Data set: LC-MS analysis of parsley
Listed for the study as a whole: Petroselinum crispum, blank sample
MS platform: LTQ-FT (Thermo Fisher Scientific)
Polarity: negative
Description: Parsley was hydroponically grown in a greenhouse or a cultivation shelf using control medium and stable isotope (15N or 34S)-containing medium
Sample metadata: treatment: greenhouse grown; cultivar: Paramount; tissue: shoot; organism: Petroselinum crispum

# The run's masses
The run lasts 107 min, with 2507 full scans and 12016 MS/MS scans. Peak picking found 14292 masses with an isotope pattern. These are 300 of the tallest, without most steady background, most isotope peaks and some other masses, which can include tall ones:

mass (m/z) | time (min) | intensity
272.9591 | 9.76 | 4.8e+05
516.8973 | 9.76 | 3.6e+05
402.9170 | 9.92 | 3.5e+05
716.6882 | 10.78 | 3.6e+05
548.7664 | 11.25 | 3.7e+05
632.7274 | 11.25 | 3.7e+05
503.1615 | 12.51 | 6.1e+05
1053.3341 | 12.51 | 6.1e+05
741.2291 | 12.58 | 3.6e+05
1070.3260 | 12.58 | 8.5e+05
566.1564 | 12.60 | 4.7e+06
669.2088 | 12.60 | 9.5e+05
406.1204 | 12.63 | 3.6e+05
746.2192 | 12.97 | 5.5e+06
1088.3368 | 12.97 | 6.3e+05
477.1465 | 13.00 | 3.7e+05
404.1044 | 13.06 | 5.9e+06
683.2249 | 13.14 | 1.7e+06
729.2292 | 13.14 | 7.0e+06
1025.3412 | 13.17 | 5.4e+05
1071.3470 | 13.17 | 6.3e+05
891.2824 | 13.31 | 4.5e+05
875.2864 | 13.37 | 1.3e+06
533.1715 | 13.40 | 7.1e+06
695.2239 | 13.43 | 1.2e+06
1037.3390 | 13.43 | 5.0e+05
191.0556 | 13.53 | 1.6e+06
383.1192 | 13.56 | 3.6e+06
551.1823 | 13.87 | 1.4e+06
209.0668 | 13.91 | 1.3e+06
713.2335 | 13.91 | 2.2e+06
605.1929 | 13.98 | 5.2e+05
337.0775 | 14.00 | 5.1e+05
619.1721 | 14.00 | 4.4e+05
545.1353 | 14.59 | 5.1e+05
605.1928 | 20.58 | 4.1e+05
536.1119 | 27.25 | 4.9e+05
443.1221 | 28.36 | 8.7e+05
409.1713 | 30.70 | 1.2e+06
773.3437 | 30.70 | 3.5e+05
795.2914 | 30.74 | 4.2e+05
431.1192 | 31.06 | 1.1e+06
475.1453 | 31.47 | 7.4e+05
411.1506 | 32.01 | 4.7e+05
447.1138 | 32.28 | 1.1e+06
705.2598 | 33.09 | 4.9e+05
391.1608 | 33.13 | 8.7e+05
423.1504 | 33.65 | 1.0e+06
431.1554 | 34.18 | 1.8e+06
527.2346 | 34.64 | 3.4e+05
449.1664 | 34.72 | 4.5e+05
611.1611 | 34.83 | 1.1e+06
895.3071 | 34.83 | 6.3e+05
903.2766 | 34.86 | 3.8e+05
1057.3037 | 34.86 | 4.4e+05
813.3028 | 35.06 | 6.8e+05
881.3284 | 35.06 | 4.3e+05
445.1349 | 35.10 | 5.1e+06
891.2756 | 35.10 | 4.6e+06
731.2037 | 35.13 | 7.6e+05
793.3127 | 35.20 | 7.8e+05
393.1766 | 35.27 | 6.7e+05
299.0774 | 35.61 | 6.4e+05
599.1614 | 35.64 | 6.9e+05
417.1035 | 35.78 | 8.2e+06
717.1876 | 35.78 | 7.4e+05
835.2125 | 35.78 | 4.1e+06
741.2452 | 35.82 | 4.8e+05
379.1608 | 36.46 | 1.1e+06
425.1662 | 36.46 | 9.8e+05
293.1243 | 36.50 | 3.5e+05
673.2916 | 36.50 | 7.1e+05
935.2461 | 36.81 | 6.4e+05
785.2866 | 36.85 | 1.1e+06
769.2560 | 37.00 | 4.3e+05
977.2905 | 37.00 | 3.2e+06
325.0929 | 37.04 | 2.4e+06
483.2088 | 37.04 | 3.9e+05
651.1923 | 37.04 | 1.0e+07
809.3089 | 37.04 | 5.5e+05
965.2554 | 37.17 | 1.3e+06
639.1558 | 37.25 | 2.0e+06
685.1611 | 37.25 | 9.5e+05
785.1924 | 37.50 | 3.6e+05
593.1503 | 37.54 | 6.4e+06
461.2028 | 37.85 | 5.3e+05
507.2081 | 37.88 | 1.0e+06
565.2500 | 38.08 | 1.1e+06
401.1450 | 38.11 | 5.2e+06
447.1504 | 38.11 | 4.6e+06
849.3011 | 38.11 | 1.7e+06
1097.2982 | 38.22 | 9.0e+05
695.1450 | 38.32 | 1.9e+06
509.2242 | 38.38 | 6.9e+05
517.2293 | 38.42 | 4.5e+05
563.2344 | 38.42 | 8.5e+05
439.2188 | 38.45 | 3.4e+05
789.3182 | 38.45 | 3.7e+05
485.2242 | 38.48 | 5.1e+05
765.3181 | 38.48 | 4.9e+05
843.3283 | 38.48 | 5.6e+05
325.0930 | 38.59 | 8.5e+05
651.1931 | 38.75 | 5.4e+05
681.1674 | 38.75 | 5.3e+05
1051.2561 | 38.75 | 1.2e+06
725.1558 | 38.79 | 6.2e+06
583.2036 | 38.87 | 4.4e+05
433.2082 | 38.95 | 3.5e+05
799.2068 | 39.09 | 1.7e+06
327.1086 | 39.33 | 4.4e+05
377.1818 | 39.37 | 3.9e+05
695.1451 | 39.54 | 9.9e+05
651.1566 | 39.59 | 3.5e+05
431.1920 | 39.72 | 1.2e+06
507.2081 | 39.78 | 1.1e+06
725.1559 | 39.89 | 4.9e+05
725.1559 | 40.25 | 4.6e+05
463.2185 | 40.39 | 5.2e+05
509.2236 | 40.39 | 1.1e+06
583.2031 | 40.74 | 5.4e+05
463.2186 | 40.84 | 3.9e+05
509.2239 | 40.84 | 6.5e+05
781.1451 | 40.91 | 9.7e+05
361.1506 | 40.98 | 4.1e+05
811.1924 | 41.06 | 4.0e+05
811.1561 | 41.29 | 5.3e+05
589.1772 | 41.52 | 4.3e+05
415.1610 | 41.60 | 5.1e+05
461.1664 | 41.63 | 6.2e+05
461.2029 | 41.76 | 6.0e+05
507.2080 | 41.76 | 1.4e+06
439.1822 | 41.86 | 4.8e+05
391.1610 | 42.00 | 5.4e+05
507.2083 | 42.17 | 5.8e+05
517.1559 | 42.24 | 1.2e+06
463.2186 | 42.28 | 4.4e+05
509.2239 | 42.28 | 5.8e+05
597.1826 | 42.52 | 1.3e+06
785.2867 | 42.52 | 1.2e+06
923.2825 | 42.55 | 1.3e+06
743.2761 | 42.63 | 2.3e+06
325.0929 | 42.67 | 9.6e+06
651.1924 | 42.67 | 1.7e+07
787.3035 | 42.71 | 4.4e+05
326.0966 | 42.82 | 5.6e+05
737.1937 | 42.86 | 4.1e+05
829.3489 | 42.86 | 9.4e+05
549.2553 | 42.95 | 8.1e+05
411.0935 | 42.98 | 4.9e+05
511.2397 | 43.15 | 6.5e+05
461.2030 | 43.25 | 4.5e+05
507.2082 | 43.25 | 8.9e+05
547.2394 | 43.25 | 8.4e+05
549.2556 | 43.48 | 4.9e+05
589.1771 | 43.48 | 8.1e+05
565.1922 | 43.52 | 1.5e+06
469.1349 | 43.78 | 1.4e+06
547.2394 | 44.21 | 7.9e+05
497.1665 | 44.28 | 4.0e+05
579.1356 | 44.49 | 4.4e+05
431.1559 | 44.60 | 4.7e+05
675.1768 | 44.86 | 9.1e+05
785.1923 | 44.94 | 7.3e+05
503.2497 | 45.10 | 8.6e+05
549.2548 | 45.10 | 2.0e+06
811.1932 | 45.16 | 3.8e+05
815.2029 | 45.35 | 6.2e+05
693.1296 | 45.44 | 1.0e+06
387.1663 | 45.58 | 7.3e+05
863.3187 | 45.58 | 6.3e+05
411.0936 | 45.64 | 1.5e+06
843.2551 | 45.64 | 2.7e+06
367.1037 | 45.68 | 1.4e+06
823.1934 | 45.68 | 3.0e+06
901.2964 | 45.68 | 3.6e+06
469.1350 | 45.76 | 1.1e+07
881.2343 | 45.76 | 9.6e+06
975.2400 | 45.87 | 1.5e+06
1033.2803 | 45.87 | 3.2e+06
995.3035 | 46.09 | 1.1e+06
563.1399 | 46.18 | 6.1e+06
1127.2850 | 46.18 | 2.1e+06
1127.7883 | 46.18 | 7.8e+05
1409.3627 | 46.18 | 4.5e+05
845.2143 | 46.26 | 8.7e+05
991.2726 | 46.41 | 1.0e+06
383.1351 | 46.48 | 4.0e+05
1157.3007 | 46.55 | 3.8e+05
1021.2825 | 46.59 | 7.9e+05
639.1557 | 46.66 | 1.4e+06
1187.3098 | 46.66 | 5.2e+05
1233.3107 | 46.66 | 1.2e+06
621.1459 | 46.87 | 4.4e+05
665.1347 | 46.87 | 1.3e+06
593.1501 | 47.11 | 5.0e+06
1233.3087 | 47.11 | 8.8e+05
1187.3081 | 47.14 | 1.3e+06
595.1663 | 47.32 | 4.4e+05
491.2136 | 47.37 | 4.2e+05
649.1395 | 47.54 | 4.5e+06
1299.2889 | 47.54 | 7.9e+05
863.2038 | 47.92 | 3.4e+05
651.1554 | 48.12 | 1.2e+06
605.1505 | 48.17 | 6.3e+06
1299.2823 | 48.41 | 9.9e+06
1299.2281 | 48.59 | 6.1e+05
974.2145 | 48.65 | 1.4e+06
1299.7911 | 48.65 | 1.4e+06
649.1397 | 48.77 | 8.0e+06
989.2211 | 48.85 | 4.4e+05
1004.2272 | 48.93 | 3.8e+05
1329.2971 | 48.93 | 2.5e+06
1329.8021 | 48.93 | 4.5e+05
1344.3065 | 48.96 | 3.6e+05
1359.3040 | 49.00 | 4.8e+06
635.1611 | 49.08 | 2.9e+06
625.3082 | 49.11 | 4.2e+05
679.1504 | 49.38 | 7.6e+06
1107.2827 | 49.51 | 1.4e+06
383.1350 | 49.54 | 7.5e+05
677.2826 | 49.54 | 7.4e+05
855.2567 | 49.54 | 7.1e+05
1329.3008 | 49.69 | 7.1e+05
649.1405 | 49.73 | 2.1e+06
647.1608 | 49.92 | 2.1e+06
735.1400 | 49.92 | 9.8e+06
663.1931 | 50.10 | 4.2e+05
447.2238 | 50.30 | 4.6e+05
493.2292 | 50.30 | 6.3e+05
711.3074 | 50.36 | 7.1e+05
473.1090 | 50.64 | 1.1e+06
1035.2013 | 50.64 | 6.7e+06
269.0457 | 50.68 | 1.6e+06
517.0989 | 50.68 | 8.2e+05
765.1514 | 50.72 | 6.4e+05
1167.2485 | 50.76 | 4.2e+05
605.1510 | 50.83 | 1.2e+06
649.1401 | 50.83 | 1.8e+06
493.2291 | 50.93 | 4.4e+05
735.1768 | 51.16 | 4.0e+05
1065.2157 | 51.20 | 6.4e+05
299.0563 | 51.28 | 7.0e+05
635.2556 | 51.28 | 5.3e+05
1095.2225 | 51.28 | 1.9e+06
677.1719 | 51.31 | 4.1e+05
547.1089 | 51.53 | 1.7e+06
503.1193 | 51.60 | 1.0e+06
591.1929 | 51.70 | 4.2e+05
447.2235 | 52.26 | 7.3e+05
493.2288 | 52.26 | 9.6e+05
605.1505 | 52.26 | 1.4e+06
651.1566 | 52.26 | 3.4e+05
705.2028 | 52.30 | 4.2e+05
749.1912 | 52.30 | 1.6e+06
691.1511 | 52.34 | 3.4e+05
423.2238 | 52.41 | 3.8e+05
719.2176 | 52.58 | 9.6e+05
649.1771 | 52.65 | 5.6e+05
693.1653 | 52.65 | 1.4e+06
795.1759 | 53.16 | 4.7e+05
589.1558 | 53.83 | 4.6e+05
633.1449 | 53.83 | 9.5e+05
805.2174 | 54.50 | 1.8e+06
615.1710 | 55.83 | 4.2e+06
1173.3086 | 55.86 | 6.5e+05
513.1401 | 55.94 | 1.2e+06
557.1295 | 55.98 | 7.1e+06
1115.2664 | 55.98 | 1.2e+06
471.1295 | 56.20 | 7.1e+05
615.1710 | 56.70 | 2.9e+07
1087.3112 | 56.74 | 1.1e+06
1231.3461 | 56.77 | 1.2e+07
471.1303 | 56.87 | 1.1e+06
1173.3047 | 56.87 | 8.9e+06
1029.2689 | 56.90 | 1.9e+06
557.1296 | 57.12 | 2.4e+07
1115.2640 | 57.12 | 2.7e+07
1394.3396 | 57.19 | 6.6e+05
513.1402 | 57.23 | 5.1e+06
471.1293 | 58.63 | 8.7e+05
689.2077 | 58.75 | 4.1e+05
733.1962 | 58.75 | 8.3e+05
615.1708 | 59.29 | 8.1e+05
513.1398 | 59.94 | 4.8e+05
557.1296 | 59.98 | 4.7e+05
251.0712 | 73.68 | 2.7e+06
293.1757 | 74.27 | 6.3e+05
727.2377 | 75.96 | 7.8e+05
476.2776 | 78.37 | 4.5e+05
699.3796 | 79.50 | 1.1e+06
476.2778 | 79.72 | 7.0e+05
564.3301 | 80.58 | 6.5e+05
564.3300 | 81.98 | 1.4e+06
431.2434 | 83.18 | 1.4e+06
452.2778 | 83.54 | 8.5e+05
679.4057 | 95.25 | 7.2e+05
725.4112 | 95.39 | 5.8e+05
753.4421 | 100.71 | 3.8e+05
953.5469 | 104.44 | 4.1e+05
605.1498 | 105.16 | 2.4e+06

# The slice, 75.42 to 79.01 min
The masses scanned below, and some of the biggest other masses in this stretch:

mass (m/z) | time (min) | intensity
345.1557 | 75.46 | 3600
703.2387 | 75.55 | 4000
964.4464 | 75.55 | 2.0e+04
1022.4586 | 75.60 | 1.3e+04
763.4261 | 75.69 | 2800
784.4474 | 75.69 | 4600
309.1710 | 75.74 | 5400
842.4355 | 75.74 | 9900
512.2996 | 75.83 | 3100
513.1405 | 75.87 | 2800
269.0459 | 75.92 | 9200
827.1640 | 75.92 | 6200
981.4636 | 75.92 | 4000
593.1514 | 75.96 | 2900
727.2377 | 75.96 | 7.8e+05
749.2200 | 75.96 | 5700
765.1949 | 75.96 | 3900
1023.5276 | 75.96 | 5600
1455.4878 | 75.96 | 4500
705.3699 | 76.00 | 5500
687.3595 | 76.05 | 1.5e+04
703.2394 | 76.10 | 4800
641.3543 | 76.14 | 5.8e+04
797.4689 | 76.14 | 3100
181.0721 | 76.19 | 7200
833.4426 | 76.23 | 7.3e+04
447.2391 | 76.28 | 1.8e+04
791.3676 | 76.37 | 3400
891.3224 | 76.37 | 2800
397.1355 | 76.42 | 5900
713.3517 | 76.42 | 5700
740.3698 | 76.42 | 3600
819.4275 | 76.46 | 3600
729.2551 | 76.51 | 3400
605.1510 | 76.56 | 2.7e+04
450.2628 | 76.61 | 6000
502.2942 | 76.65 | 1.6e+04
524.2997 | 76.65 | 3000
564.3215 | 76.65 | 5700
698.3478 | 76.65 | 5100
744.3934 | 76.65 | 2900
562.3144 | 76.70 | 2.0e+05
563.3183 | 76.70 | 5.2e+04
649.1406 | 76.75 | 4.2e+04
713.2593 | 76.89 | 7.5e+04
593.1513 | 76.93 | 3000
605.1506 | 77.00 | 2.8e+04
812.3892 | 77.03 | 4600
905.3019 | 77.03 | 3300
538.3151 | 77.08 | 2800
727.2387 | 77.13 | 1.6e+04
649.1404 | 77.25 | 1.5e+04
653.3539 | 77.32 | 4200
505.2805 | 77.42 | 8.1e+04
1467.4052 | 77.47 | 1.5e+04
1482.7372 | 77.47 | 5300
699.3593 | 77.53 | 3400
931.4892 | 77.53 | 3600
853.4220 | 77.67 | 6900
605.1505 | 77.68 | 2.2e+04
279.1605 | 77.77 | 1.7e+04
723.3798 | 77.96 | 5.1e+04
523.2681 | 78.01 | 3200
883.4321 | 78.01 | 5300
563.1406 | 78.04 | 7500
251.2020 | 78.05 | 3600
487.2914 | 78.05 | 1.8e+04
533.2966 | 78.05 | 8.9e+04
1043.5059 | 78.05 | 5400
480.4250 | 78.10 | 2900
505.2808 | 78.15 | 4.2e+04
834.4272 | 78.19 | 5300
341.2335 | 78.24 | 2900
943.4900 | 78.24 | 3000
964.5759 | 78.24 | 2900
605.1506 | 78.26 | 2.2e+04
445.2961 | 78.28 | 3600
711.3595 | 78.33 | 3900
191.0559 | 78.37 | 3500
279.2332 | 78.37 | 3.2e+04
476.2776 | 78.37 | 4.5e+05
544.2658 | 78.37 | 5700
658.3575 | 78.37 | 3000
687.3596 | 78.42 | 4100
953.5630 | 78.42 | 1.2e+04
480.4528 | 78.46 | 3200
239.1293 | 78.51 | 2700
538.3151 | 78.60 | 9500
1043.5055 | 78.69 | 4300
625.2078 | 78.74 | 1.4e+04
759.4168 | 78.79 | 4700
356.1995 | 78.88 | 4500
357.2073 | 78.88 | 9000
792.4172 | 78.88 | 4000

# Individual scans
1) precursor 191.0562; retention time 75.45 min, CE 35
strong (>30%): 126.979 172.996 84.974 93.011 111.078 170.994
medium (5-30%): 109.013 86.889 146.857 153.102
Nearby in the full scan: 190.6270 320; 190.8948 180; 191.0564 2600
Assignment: Ion formula probably C7H11O6-. A better scan would help confirm this. Some main peaks are unassigned, so the spectrum may be mixed.

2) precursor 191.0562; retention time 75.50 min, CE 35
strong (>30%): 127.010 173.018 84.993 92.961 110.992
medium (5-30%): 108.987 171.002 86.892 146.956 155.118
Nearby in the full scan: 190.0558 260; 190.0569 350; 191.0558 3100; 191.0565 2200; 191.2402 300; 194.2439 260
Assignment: Ion formula probably C7H11O6-. Some main peaks are unassigned, so the spectrum may be mixed.

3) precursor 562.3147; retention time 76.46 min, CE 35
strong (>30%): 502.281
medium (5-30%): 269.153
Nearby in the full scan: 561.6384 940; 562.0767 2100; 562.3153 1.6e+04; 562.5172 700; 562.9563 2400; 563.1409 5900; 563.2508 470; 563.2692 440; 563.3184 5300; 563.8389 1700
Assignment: Ion formula probably C27H49NO9P-. A better scan would help confirm this. Some main peaks are unassigned, so the spectrum may be mixed.

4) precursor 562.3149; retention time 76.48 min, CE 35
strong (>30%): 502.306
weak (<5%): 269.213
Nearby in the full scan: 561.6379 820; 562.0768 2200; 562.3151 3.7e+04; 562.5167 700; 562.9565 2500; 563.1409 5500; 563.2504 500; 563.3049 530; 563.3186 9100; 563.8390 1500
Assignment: Ion formula probably C27H49NO9P-. A better scan would help confirm this. Estimated probability 0.78.
Annotated peaks:
269.213: C16H29O3-
502.306: C26H47O7P-•

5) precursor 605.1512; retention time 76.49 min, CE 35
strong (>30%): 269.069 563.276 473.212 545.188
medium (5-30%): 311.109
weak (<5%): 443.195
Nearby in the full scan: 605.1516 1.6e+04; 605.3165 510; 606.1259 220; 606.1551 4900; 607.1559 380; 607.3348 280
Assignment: Ion formula probably C28H29O15-. A better scan would help confirm this. Some main peaks are unassigned, so the spectrum may be mixed.

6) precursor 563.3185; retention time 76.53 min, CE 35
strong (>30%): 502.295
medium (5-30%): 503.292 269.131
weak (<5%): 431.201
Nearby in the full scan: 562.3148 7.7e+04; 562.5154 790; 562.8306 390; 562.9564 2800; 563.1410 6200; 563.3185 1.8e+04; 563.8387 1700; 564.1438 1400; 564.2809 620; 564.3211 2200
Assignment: Ion formula probably C27H49NO9P-. The selected precursor is its M+1 isotope peak. Estimated probability 0.77.

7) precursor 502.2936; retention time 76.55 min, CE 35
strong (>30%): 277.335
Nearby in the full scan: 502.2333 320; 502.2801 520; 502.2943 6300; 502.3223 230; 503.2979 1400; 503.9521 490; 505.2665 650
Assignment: Ion formula probably C25H45NO7P-. Another ion of the same compound would help confirm this.

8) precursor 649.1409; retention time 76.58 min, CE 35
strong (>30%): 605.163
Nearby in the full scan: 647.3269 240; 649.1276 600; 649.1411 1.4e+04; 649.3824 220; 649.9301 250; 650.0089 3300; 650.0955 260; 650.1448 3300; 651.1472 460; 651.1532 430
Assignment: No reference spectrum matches. Tentative formulas, best first: C40H26O7P- 0.31.

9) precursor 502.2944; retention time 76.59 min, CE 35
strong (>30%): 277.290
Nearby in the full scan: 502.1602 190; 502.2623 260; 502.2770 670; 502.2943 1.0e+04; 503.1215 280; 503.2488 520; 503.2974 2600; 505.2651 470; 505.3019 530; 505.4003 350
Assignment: Ion formula probably C25H45NO7P-. Another ion of the same compound would help confirm this. Estimated probability 0.62.
Annotated peaks:
277.290: C20H37-

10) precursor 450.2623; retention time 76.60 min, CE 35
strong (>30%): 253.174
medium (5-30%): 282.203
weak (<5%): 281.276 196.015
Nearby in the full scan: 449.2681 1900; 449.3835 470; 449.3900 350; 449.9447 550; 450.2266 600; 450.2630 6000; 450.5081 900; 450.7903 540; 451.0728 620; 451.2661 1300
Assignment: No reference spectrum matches. Tentative formulas, best first: C20H40N3O6S- 0.18.

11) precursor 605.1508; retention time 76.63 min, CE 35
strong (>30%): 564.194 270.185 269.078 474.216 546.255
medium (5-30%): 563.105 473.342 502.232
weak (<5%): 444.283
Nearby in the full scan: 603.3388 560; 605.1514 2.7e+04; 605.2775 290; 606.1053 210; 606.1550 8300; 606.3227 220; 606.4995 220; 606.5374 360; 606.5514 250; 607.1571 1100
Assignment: Ion formula probably C28H29O15-. Some main peaks are unassigned, so the spectrum may be mixed.

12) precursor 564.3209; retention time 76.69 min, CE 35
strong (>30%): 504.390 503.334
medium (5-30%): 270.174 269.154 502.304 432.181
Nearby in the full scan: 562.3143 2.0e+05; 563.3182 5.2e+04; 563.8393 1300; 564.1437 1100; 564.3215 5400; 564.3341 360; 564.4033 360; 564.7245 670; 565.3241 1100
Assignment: Ion formula probably C27H49NO9P-. The selected precursor is its M+2 isotope peak.

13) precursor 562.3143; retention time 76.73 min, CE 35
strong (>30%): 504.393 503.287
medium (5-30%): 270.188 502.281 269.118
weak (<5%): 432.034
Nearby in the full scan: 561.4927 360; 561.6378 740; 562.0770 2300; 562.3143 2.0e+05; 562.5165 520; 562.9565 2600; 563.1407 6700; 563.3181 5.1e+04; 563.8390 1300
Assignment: Ion formula probably C27H49NO9P-. A better scan would help confirm this. Some main peaks are unassigned, so the spectrum may be mixed.

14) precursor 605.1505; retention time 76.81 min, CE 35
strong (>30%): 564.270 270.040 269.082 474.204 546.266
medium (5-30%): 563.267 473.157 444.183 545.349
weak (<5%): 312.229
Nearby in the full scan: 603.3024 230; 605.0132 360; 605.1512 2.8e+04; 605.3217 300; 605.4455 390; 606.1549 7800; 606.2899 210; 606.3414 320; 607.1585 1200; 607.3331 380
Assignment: Ion formula probably C28H29O15-. Some main peaks are unassigned, so the spectrum may be mixed.

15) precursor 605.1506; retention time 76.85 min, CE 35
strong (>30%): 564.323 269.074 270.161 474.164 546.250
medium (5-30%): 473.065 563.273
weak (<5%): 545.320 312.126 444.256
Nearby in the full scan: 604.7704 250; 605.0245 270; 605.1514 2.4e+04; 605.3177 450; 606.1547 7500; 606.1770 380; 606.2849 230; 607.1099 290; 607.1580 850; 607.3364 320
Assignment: Ion formula probably C28H29O15-. A better scan would help confirm this. Some main peaks are unassigned, so the spectrum may be mixed.

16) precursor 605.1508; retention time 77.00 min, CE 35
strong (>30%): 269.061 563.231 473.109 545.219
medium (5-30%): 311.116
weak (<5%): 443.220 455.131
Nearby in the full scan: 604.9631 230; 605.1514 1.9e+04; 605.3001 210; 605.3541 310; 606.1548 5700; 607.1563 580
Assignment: Ion formula probably C28H29O15-. A better scan would help confirm this. Estimated probability 0.82.
Possible structures for C28H30O15 [M-H]- (probability):
CC(=O)OC1C(Oc2cc(O)c3c(=O)cc(-c4ccc(O)cc4)oc3c2)OC(COC2OCC(O)(CO)C2O)C(O)C1O, p=0.09
6''-Acetylapiin, CC(=O)OCC1OC(Oc2cc(O)c3c(=O)cc(-c4ccc(O)cc4)oc3c2)C(OC2OCC(O)(CO)C2O)C(O)C1O, p=0.06
none of these, p=0.85
Annotated peaks:
473.109: C23H21O11- loss of C5H8O4

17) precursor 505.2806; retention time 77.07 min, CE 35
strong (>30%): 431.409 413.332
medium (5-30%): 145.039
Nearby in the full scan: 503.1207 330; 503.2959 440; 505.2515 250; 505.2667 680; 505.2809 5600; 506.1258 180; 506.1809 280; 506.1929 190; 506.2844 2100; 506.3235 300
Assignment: Ion formula probably C28H41O8-. A better scan would help confirm this. Some main peaks are unassigned, so the spectrum may be mixed.

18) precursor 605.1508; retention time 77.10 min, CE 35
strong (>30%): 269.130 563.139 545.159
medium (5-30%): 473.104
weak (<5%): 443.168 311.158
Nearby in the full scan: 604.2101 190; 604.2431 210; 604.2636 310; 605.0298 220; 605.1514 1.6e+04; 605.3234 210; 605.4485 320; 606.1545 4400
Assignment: Ion formula probably C28H29O15-. A better scan would help confirm this. Some main peaks are unassigned, so the spectrum may be mixed.

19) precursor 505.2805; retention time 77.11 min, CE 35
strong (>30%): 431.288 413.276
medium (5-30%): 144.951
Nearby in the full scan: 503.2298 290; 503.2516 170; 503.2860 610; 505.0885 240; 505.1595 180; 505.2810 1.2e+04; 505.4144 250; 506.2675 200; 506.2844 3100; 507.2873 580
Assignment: Ion formula probably C28H41O8-. A better scan would help confirm this. Some main peaks are unassigned, so the spectrum may be mixed.

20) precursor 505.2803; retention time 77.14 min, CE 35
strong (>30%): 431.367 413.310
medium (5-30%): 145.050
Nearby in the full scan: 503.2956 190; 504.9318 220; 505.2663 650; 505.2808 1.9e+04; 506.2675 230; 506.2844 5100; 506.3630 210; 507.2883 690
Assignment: Ion formula probably C28H41O8-. A better scan would help confirm this. Some main peaks are unassigned, so the spectrum may be mixed.

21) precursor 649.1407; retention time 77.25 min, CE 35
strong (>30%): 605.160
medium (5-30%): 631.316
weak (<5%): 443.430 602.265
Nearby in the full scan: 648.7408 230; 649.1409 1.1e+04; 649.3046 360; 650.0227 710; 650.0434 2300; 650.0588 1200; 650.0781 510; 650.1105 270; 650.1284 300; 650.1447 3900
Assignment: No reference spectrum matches. Tentative formulas, best first: C33H31O10P2- 0.11.

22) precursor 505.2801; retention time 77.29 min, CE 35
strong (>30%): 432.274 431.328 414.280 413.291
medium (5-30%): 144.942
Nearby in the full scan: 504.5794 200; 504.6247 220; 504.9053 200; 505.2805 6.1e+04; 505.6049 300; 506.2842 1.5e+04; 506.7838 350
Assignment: Ion formula probably C28H41O8-. A better scan would help confirm this.

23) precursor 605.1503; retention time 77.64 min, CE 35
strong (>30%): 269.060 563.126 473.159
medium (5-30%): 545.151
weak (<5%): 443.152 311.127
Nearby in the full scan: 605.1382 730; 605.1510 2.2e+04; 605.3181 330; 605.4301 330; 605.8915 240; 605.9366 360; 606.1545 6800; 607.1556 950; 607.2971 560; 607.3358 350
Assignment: Ion formula probably C28H29O15-. A better scan would help confirm this.

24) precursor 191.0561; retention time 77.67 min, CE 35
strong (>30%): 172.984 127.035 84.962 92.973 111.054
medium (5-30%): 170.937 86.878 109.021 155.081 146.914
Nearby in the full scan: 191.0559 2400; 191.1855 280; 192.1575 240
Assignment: Ion formula probably C7H11O6-. Some main peaks are unassigned, so the spectrum may be mixed.

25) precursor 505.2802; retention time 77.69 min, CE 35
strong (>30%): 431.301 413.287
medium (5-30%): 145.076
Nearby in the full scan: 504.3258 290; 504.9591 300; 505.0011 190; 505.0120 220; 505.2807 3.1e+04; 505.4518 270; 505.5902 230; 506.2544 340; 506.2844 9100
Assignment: Ion formula probably C28H41O8-. A better scan would help confirm this. Some main peaks are unassigned, so the spectrum may be mixed.

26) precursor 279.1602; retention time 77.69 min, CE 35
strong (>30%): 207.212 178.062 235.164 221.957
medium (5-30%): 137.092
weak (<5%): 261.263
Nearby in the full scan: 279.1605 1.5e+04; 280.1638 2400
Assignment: Ion formula probably C16H23O4-. Some main peaks are unassigned, so the spectrum may be mixed.

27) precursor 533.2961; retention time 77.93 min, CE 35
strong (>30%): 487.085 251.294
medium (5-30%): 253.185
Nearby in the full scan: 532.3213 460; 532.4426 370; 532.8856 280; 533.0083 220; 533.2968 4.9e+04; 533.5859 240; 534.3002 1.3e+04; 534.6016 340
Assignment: Ion formula probably C26H45O11-. Another ion of the same compound would help confirm this. Some main peaks are unassigned, so the spectrum may be mixed.

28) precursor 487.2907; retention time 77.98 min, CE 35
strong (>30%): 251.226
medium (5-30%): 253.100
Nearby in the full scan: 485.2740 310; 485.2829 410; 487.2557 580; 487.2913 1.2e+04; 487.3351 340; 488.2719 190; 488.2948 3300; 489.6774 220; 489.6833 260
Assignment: Comes out with scan 27, and together they fit one molecule, C25H44O9, as [M+HCOO]- there and [M-H]- here. The ion is then C25H43O9-.

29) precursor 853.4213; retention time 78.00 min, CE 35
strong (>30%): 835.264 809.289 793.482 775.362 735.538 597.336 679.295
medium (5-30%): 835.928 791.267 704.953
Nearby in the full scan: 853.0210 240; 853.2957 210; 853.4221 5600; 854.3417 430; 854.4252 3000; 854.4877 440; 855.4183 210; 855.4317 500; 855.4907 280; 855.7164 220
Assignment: Ion formula probably C43H65O17-. Some main peaks are unassigned, so the spectrum may be mixed.

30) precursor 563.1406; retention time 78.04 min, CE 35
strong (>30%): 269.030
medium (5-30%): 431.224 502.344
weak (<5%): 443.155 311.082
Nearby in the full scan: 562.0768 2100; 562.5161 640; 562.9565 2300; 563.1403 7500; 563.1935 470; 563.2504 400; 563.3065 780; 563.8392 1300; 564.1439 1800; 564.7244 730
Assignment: Ion formula probably C26H27O14-. Estimated probability 0.79.
Annotated peaks:
269.030: C11H9O8-

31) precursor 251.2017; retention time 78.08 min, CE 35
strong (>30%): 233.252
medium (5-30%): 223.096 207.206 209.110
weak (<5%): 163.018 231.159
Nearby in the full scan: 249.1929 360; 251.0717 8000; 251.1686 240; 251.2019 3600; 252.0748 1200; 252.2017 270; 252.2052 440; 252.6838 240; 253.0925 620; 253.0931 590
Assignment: Ion formula probably C16H27O2-. Another ion of the same compound would help confirm this. The spectrum may be mixed.

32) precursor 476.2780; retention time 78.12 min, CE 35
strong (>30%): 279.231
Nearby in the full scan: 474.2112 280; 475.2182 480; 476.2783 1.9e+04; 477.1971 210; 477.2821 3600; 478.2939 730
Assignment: Ion formula C23H43NO7P-; adduct and structure open. A better scan would help confirm this.

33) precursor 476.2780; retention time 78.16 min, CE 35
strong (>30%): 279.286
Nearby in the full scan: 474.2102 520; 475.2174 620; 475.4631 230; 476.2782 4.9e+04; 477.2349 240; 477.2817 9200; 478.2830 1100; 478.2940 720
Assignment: Ion formula probably C23H43NO7P-. A better scan would help confirm this. Some main peaks are unassigned, so the spectrum may be mixed.

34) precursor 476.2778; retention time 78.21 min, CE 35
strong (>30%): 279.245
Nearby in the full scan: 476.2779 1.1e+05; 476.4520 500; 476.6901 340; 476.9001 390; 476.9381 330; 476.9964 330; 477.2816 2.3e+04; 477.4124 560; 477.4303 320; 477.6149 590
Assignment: Likely formula C23H44NO7P ([M-H]-, ion C23H43NO7P-). Estimated probability 0.93. Class: Glycerophospholipids. A better scan would help confirm this.

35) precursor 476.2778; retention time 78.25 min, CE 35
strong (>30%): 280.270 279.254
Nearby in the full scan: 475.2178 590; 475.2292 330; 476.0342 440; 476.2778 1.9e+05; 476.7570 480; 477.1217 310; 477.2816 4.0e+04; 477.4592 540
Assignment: Ion formula C23H43NO7P-; adduct and structure open. A better scan would help confirm this.

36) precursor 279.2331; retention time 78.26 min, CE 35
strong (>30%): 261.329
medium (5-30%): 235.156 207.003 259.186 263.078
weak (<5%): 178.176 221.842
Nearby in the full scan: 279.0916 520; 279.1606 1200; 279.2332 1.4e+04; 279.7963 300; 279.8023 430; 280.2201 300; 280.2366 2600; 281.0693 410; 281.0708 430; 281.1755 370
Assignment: Ion formula probably C18H31O2-. Some main peaks are unassigned, so the spectrum may be mixed.

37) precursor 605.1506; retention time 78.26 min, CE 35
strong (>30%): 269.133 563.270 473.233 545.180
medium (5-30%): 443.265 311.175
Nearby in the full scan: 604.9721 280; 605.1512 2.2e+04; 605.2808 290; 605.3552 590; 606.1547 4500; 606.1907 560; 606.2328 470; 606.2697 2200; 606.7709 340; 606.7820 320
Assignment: Ion formula probably C28H29O15-. A better scan would help confirm this. Some main peaks are unassigned, so the spectrum may be mixed.

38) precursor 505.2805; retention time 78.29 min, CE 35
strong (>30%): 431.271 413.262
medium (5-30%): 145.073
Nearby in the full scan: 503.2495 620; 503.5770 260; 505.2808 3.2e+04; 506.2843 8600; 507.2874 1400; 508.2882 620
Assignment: Ion formula probably C28H41O8-. A better scan would help confirm this. Some main peaks are unassigned, so the spectrum may be mixed.

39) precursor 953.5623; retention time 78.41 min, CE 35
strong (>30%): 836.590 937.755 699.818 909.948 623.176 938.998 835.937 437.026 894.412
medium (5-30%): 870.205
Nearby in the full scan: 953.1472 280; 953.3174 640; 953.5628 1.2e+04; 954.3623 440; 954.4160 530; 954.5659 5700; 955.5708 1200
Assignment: Ion formula probably C46H87N2O14P2-. Another ion of the same compound would help confirm this. Some main peaks are unassigned, so the spectrum may be mixed.

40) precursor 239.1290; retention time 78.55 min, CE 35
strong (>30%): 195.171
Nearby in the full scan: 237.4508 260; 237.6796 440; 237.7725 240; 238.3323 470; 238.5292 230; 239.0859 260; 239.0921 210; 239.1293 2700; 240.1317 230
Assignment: Ion formula probably C13H19O4-. A better scan would help confirm this. Some main peaks are unassigned, so the spectrum may be mixed.

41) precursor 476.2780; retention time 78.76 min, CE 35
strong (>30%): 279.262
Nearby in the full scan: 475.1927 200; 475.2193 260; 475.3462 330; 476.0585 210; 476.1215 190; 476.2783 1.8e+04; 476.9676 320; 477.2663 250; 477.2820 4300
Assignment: Ion formula probably C23H43NO7P-. A better scan would help confirm this.

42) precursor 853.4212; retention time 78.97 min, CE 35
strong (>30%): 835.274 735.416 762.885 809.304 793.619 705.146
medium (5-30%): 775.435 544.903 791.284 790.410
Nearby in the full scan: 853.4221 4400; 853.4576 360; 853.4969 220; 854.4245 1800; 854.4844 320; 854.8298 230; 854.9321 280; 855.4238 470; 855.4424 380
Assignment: Ion formula probably C43H65O17-. Some main peaks are unassigned, so the spectrum may be mixed.

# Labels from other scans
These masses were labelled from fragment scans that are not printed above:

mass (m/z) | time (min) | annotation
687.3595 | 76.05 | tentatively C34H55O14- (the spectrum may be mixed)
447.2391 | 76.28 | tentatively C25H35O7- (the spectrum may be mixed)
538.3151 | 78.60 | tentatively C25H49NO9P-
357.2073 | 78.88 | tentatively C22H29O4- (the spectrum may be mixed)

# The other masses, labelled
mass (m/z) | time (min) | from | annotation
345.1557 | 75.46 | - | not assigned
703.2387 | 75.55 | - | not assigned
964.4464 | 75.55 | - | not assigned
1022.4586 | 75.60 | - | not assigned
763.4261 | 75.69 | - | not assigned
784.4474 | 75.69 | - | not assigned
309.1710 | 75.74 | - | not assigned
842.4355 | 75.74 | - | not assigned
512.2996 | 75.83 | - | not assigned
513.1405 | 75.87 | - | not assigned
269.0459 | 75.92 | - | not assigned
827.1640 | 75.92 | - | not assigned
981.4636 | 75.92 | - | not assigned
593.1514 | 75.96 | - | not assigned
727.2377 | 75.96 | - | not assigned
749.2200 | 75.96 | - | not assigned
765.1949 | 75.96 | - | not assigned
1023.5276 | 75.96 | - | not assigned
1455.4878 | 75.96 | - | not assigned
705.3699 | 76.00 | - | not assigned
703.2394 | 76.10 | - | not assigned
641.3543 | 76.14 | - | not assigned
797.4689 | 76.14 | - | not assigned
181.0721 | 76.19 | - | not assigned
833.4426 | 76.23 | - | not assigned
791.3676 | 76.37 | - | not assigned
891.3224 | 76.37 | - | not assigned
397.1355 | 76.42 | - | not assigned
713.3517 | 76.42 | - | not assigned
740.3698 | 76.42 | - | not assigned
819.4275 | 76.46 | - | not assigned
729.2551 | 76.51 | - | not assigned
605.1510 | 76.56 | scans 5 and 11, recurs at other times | tentatively C28H29O15- (the spectrum may be mixed) (perhaps background, or a peak's tail)
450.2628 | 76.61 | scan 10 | not assigned
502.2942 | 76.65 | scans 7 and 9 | tentatively C25H45NO7P-
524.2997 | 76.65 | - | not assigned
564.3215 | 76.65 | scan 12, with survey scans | probably an isotope peak of 562.3144
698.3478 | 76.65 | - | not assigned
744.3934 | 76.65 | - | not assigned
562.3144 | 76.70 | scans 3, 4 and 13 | tentatively C27H49NO9P- (the spectrum may be mixed)
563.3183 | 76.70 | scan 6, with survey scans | probably an isotope peak of 562.3144
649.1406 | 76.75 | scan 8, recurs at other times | not assigned (perhaps background, or a peak's tail)
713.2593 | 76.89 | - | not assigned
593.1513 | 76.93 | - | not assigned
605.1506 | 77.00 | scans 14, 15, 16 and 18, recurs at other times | tentatively C28H29O15- (the spectrum may be mixed) (perhaps background, or a peak's tail)
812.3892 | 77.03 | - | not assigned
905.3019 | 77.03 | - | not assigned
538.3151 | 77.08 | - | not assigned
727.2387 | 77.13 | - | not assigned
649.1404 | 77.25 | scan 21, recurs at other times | not assigned (perhaps background, or a peak's tail)
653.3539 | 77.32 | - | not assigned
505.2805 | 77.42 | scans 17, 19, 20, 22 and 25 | tentatively C28H41O8- (the spectrum may be mixed)
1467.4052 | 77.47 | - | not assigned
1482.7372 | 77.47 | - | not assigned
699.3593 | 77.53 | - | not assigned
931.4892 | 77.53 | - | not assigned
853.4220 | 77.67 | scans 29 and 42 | tentatively C43H65O17- (the spectrum may be mixed)
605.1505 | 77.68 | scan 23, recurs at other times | tentatively C28H29O15- (perhaps background, or a peak's tail)
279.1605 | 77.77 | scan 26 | tentatively C16H23O4- (the spectrum may be mixed)
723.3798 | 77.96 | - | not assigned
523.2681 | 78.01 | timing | probably [M+Cl]- of the molecule that gives 533.2966 (tentatively C25H44O9)
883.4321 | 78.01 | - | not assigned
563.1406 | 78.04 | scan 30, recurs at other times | tentatively C26H27O14- (perhaps background, or a peak's tail)
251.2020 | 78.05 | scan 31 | tentatively C16H27O2- (the spectrum may be mixed)
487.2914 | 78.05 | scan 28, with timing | probably [M-H]- of the molecule that gives 533.2966 (tentatively C25H44O9)
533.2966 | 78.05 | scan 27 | tentatively C26H45O11- (the spectrum may be mixed), which with 487.2914 and 523.2681 fits [M+HCOO]- of C25H44O9
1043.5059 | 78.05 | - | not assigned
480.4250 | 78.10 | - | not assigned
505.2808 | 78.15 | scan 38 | tentatively C28H41O8- (the spectrum may be mixed)
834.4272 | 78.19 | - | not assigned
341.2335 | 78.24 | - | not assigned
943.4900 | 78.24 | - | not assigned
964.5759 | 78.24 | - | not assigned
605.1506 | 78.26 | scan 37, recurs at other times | tentatively C28H29O15- (the spectrum may be mixed) (perhaps background, or a peak's tail)
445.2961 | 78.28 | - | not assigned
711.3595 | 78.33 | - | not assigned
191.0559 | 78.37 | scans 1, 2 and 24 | tentatively C7H11O6- (the spectrum may be mixed)
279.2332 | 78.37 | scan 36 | tentatively C18H31O2- (the spectrum may be mixed)
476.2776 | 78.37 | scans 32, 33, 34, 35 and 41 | probably C23H44NO7P [M-H]-
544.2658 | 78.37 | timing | probably [M-H+HCOONa]- of the molecule that gives 476.2776 (C23H44NO7P)
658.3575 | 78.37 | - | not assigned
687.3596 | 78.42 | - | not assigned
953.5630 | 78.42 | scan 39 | tentatively C46H87N2O14P2- (the spectrum may be mixed)
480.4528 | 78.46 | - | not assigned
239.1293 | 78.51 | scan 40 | tentatively C13H19O4- (the spectrum may be mixed)
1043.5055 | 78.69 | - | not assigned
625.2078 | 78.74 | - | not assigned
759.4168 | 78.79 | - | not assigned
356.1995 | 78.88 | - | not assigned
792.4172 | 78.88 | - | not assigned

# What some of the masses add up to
- At 78.05 min, 3 masses probably come from one molecule, C25H44O9: 533.2966 [M+HCOO]-, 487.2914 [M-H]- and 523.2681 [M+Cl]-.
- At 78.37 min, 2 masses probably come from one molecule, C23H44NO7P: 476.2776 [M-H]- and 544.2658 [M-H+HCOONa]-.